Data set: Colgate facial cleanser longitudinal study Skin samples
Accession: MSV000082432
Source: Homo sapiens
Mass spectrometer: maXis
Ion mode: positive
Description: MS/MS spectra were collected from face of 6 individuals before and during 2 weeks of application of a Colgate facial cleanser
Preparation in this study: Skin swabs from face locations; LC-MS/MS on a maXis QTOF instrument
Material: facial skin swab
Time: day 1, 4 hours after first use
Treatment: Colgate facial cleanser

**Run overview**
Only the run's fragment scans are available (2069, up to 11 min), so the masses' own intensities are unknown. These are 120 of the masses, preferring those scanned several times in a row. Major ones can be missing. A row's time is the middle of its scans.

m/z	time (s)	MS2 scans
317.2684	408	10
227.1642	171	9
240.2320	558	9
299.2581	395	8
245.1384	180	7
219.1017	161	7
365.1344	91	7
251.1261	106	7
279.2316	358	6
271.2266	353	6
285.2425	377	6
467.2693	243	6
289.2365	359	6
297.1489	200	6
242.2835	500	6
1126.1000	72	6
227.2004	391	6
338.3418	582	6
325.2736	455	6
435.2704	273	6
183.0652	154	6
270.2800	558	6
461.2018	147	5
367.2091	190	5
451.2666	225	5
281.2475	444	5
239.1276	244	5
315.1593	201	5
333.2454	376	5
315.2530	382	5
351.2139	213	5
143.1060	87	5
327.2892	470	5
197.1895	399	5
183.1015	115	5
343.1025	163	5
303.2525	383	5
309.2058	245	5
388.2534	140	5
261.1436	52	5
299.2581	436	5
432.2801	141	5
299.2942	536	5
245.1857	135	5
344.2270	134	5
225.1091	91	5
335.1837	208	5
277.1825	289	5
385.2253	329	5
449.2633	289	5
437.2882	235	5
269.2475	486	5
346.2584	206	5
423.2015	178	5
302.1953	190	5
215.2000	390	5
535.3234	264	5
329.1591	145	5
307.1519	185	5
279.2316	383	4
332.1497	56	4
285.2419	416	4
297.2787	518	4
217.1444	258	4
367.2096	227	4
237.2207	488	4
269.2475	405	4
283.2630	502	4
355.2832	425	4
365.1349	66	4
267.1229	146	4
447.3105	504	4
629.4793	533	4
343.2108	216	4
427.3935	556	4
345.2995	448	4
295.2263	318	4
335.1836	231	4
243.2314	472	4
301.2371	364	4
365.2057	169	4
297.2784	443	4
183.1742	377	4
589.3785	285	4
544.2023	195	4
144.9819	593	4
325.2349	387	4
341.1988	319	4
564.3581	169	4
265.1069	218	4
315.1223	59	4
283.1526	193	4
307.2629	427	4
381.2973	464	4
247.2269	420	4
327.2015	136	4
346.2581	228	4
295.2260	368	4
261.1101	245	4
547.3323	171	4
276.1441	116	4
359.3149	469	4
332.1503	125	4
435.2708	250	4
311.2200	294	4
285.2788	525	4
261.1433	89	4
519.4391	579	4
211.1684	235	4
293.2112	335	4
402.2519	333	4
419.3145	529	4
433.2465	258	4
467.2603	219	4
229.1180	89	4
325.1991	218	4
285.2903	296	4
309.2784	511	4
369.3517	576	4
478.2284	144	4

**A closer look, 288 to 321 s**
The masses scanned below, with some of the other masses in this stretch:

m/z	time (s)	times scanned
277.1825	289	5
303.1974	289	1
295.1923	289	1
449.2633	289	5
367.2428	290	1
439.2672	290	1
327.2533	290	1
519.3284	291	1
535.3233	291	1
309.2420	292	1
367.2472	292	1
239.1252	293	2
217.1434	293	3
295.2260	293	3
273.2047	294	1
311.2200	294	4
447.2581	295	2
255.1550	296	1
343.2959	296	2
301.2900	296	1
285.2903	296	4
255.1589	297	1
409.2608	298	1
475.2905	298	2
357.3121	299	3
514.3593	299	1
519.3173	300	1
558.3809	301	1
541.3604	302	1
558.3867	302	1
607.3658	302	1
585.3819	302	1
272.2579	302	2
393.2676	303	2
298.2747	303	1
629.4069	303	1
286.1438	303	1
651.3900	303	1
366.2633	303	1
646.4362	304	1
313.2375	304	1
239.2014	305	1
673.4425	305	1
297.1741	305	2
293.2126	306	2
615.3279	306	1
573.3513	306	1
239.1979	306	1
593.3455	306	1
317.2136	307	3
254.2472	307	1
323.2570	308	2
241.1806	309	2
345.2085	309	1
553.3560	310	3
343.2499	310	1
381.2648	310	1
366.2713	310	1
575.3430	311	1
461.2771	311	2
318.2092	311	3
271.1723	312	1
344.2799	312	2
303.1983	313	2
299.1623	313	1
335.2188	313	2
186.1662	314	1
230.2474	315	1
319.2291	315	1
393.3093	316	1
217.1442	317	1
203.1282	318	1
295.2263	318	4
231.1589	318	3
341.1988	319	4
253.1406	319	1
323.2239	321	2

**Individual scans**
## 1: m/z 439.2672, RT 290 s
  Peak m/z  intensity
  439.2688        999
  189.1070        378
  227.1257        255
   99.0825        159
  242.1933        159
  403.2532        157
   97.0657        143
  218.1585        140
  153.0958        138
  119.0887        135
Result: Low-mass fragments fit 97.0657 C6H9O+. No confident formula. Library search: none.

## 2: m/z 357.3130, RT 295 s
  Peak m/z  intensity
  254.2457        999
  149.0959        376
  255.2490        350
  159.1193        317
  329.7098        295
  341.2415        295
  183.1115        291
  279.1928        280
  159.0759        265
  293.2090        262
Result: Ion formula probably C20H41N2O3+. This scan alone may not settle the call.

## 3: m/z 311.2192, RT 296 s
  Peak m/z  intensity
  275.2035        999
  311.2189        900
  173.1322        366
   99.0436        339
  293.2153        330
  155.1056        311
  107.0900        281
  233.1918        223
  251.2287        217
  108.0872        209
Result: The ion is C18H31O4+. This scan alone may not settle the call. Some main peaks are unassigned, so the spectrum may be mixed.

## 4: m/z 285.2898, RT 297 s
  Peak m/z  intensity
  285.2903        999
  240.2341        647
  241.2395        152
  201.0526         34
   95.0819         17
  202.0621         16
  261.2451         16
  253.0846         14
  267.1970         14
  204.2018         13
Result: C17H37N2O+; most likely C17H36N2O as [M+H]+. No structure assigned.
Structure candidates for C17H36N2O [M+H]+, most likely first:
- N-[2-(dimethylamino)ethyl]tridecanamide, CCCCCCCCCCCCC(=O)NCCN(C)C: 0.14
- N-[3-(Dimethylamino)propyl]dodecanamide, CCCCCCCCCCCC(=O)NCCCN(C)C: 0.11
- N-[3-(ethylamino)propyl]dodecanamide, CCCCCCCCCCCC(=O)NCCCNCC: 0.06
- other: 0.69

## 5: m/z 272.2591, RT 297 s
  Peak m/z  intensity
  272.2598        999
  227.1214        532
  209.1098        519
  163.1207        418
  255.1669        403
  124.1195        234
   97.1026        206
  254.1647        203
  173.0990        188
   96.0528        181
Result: The ion is C16H34NO2+. This scan alone may not settle the call. Some main peaks are unassigned, so the spectrum may be mixed.

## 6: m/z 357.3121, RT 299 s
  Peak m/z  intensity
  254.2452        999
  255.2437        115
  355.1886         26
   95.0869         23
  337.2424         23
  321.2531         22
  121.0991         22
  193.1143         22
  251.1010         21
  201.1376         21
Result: The ion is C20H41N2O3+. This scan alone may not settle the call. Some main peaks are unassigned, so the spectrum may be mixed.

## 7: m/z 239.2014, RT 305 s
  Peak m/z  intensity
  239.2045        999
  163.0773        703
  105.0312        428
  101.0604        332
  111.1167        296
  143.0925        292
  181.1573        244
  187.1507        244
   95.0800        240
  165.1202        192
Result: Low-mass fragments fit 111.1167 C8H15+, 101.0604 C5H9O2+. No confident formula. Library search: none.

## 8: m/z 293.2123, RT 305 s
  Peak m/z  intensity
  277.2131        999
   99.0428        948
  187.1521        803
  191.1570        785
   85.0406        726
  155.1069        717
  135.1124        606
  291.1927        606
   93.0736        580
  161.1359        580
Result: Low-mass fragments fit 85.0406 C3H5N2O+. No confident formula. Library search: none.

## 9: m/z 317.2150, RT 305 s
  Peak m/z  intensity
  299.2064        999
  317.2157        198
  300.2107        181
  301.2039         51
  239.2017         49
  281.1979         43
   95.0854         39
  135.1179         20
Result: Mass differences fit H2O to 299.2064. Ion formula probably C17H33O3S+.

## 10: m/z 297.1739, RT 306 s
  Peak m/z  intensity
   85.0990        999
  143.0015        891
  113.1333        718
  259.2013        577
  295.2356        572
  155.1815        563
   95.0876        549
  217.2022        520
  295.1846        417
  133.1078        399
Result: Low-mass fragments fit 113.1333 C8H17+. No confident formula. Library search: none.

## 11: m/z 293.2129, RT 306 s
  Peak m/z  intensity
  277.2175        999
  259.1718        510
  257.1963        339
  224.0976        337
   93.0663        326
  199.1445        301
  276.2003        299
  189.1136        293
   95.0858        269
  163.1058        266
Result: Low-mass fragments fit 95.0858 C7H11+. No confident formula. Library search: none.

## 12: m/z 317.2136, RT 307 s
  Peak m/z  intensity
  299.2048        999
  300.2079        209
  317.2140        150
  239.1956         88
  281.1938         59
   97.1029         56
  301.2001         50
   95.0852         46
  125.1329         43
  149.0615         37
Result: Mass differences fit H2O to 299.2048. Ion formula probably C17H33O3S+. This scan alone may not settle the call.

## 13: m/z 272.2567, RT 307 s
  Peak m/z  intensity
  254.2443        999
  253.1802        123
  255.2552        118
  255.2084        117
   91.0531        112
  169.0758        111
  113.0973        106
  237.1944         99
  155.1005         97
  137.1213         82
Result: The ion is C16H34NO2+. This scan alone may not settle the call.

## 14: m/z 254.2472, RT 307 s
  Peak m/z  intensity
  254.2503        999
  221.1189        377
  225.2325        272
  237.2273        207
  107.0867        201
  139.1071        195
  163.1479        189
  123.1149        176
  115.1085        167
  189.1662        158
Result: No confident formula. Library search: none.

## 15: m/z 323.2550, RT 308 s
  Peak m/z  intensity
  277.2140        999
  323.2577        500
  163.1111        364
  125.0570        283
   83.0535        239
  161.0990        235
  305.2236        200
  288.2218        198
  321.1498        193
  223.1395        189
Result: Mass differences fit C2H6O to 277.2140. Ion formula probably C20H35O3+. This scan alone may not settle the call. Some main peaks are unassigned, so the spectrum may be mixed.

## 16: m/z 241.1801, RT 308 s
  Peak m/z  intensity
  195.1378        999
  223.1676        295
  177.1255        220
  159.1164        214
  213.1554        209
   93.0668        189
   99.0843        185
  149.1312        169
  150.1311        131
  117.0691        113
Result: Mass differences fit C2H6O to 195.1378. Ion formula probably C14H25O3+.
Structure candidates for C14H24O3 [M+H]+, most likely first:
- ethyl 6-cyclohexyl-6-oxohexanoate, CCOC(=O)CCCCC(=O)C1CCCCC1: 0.14
- ethyl 2-butyl-1-oxaspiro[2.5]octane-2-carboxylate, CCCCC1(C(=O)OCC)OC12CCCCC2: 0.03
- other: 0.83

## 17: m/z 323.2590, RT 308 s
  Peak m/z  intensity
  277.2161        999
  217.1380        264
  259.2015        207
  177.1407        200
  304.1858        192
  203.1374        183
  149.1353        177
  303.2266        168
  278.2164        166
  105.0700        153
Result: Mass differences fit C2H6O to 277.2161. Ion formula probably C20H35O3+. Some main peaks are unassigned, so the spectrum may be mixed.

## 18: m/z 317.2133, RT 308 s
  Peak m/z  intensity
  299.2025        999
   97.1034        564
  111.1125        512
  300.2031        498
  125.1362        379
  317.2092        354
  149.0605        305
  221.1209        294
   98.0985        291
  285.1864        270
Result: Mass differences fit H2O to 299.2025, CH4O to 285.1864. The ion is C20H29O3+. This scan alone may not settle the call. Some main peaks are unassigned, so the spectrum may be mixed.

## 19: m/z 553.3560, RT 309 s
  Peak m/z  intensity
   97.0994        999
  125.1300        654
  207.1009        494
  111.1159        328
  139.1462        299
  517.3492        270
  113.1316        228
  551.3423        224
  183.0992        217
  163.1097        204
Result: Low-mass fragments fit 113.1316 C8H17+, 111.1159 C8H15+. No confident formula. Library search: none.

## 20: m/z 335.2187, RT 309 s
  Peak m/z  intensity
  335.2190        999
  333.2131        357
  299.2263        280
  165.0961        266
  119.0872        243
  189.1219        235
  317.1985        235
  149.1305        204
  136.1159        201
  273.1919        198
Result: Ion formula probably C20H31O4+. This scan alone may not settle the call. Some main peaks are unassigned, so the spectrum may be mixed.

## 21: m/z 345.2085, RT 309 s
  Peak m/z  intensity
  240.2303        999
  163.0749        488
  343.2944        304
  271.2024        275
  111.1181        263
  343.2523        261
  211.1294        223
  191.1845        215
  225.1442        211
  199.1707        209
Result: Ion formula probably C21H29O4+. This scan alone may not settle the call. Some main peaks are unassigned, so the spectrum may be mixed.

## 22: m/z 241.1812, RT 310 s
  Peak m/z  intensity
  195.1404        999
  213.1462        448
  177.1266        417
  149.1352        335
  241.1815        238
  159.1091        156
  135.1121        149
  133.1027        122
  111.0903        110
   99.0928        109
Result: Mass differences fit C2H6O to 195.1404. The ion is C14H25O3+. This scan alone may not settle the call. Some main peaks are unassigned, so the spectrum may be mixed.

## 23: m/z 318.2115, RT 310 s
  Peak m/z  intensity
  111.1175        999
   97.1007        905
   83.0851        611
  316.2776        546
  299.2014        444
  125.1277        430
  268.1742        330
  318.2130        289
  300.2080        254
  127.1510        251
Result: Ion formula probably C16H32NO3S+. This scan alone may not settle the call. Some main peaks are unassigned, so the spectrum may be mixed.

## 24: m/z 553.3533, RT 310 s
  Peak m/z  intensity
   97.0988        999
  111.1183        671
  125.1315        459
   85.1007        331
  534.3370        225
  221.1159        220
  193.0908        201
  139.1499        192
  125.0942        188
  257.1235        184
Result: Low-mass fragments fit 125.1315 C9H17+, 85.1007 C6H13+. No confident formula. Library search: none.

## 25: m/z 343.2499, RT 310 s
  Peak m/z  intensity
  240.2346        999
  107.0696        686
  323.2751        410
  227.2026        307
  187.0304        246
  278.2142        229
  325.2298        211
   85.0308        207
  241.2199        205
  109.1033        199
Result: Ion formula probably C19H35O5+. This scan alone may not settle the call. Some main peaks are unassigned, so the spectrum may be mixed.

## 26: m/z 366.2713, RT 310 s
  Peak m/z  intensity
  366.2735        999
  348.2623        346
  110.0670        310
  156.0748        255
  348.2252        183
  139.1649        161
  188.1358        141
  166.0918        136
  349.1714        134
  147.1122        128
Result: Mass differences fit H2O to 348.2623. Ion formula probably C20H36N3O3+. This scan alone may not settle the call.

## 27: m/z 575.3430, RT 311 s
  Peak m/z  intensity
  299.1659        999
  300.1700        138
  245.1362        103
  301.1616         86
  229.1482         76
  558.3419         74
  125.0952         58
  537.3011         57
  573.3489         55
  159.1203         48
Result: The ion is C29H51O11+. This scan alone may not settle the call.

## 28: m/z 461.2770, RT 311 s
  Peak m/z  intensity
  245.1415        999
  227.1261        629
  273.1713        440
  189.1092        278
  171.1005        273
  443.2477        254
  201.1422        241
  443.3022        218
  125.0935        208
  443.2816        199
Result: Ion formula probably C23H41O9+. This scan alone may not settle the call. Some main peaks are unassigned, so the spectrum may be mixed.

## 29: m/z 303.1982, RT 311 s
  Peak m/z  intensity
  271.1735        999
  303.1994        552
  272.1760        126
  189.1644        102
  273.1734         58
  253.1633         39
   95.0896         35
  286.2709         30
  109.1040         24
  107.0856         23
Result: Mass differences fit CH4O to 271.1735. Tentative formulas, best first: C16H31O3S+ 0.53. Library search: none.

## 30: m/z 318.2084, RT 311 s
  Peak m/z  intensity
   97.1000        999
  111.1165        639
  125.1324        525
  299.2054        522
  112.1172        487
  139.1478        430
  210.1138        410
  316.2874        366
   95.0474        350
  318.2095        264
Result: Ion formula probably C16H32NO3S+. This scan alone may not settle the call. Some main peaks are unassigned, so the spectrum may be mixed.

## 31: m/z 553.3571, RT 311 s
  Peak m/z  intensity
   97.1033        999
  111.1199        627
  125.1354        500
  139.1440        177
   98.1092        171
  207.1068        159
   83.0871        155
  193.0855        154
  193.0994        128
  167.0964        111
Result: No confident formula. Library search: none.

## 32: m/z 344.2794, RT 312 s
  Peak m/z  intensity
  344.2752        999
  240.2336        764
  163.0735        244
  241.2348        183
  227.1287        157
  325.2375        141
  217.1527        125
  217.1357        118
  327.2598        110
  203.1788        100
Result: No confident formula. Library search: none.

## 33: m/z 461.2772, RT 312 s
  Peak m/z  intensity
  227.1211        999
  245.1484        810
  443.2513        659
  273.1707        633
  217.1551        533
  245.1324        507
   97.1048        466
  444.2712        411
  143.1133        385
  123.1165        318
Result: Ion formula probably C23H41O9+. This scan alone may not settle the call. Some main peaks are unassigned, so the spectrum may be mixed.

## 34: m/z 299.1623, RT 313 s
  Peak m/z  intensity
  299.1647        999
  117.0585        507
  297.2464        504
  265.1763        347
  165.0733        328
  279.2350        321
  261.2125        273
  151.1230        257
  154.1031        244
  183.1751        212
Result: Ion formula probably C19H23O3+. This scan alone may not settle the call. Some main peaks are unassigned, so the spectrum may be mixed.

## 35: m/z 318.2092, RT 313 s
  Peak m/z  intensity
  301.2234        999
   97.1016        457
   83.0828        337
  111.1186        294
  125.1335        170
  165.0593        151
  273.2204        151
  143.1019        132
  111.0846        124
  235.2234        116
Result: Ion formula probably C16H32NO3S+. This scan alone may not settle the call. Some main peaks are unassigned, so the spectrum may be mixed.

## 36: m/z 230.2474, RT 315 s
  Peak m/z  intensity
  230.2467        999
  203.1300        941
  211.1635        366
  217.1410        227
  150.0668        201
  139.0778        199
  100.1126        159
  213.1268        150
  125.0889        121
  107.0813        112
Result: C14H32NO+; most likely C14H31NO as [M+H]+. No structure assigned. Some main peaks are unassigned, so the spectrum may be mixed.

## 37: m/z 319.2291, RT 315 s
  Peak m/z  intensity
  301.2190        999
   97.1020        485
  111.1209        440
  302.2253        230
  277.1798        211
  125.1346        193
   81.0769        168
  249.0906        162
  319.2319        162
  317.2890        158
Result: Mass differences fit H2O to 301.2190. Ion formula probably C20H31O3+. This scan alone may not settle the call.

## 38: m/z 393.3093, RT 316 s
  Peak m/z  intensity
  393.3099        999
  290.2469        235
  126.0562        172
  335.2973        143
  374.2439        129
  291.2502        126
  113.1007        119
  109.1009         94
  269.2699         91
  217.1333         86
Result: Ion formula probably C21H42N2NaO3+. This scan alone may not settle the call.

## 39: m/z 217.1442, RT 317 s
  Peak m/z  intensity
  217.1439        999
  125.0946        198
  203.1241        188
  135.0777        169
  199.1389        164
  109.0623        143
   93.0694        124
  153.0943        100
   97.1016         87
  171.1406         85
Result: The ion is C11H21O4+. May be an in-source fragment.

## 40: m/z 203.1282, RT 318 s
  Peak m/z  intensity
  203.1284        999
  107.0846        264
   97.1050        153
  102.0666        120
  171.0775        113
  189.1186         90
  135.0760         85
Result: The ion is C10H19O4+. This scan alone may not settle the call.

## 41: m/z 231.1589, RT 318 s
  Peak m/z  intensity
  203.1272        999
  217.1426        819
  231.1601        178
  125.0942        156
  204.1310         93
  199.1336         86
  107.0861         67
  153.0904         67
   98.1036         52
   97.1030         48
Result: Mass differences fit C2H4 to 203.1272. Tentatively 9-O-ethyl 1-O-methyl nonanedioate, CCOC(=O)CCCCCCCC(=O)OC (C12H22O4, [M+H]+). Likely class: Fatty Acyls.
Structure candidates for C12H22O4 [M+H]+, most likely first:
- 9-O-ethyl 1-O-methyl nonanedioate, CCOC(=O)CCCCCCCC(=O)OC: 0.64
- other: 0.36

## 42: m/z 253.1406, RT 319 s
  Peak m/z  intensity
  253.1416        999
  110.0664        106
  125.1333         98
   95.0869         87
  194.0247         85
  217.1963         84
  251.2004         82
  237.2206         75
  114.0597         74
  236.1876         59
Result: Appears at about the same time as scan 41, and the two masses fit one molecule, C12H22O4, as [M+H]+ there and [M+Na]+ here. That would make the ion C12H22NaO4+.

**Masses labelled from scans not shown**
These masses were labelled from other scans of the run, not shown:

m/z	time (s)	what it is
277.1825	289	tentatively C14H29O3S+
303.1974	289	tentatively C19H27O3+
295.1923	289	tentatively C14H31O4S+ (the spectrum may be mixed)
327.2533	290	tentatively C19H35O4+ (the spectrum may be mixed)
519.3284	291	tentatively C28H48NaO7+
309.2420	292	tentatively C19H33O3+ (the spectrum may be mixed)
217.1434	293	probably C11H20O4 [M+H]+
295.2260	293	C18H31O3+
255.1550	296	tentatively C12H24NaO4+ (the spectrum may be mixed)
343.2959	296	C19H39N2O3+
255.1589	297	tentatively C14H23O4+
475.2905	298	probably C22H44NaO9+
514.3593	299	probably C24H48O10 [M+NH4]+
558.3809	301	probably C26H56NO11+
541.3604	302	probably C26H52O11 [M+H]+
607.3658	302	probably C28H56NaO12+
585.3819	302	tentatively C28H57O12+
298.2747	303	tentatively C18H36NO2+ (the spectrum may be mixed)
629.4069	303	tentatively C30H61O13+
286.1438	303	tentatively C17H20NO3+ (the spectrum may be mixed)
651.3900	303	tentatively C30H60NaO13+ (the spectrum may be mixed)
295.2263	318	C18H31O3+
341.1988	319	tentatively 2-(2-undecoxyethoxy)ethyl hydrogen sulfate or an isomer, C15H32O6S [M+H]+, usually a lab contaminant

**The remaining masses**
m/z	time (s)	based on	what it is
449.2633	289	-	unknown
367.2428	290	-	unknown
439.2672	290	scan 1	unknown
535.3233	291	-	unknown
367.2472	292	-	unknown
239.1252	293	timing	probably [M+Na]+ of the molecule that gives 217.1434 (C11H20O4)
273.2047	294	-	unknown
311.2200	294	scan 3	probably C18H31O4+ (the spectrum may be mixed)
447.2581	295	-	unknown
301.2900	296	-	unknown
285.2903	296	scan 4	probably C17H36N2O [M+H]+
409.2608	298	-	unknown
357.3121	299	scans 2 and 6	tentatively C20H41N2O3+
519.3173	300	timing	probably [M+Na]+ of the molecule that gives 514.3593 (C24H48O10)
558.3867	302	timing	probably [M+NH4]+ of the molecule that gives 541.3604 (C26H52O11)
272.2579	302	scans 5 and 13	probably C16H34NO2+ (the spectrum may be mixed)
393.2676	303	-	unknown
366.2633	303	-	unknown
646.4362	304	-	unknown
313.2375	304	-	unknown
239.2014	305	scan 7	unknown
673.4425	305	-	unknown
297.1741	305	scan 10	unknown
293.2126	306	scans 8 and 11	unknown
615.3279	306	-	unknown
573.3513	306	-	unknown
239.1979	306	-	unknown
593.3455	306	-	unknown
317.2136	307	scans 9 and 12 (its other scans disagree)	tentatively C17H33O3S+
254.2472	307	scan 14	unknown
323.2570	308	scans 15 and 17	tentatively C20H35O3+ (the spectrum may be mixed)
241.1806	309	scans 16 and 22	tentatively C14H25O3+
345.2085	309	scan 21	tentatively C21H29O4+ (the spectrum may be mixed)
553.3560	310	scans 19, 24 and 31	unknown
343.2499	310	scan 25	tentatively C19H35O5+ (the spectrum may be mixed)
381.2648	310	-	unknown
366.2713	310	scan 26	tentatively C20H36N3O3+
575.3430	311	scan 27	probably C29H51O11+
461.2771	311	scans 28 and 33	tentatively C23H41O9+ (the spectrum may be mixed)
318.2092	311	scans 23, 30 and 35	tentatively C16H32NO3S+ (the spectrum may be mixed)
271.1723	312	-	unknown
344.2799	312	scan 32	unknown
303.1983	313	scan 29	unknown
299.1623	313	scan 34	tentatively C19H23O3+ (the spectrum may be mixed)
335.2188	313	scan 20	tentatively C20H31O4+ (the spectrum may be mixed)
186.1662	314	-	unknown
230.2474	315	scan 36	probably C14H31NO [M+H]+ (the spectrum may be mixed)
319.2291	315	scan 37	tentatively C20H31O3+
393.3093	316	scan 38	tentatively C21H42N2NaO3+
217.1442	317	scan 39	probably C11H21O4+
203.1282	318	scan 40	probably C10H19O4+
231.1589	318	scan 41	tentatively 9-O-ethyl 1-O-methyl nonanedioate, C12H22O4 [M+H]+
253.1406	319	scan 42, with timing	probably [M+Na]+ of the molecule that gives 231.1589 (tentatively 9-O-ethyl 1-O-methyl nonanedioate)
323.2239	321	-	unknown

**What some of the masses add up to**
- At 293 s, 2 masses probably come from one molecule, C11H20O4: 217.1434 [M+H]+ and 239.1252 [M+Na]+.
- At 299 s, 2 masses probably come from one molecule, C24H48O10: 514.3593 [M+NH4]+ and 519.3173 [M+Na]+.
- At 302 s, 2 masses probably come from one molecule, C26H52O11: 541.3604 [M+H]+ and 558.3867 [M+NH4]+.
- At 318 s, 2 masses probably come from one molecule, tentatively 9-O-ethyl 1-O-methyl nonanedioate (C12H22O4): 231.1589 [M+H]+ and 253.1406 [M+Na]+.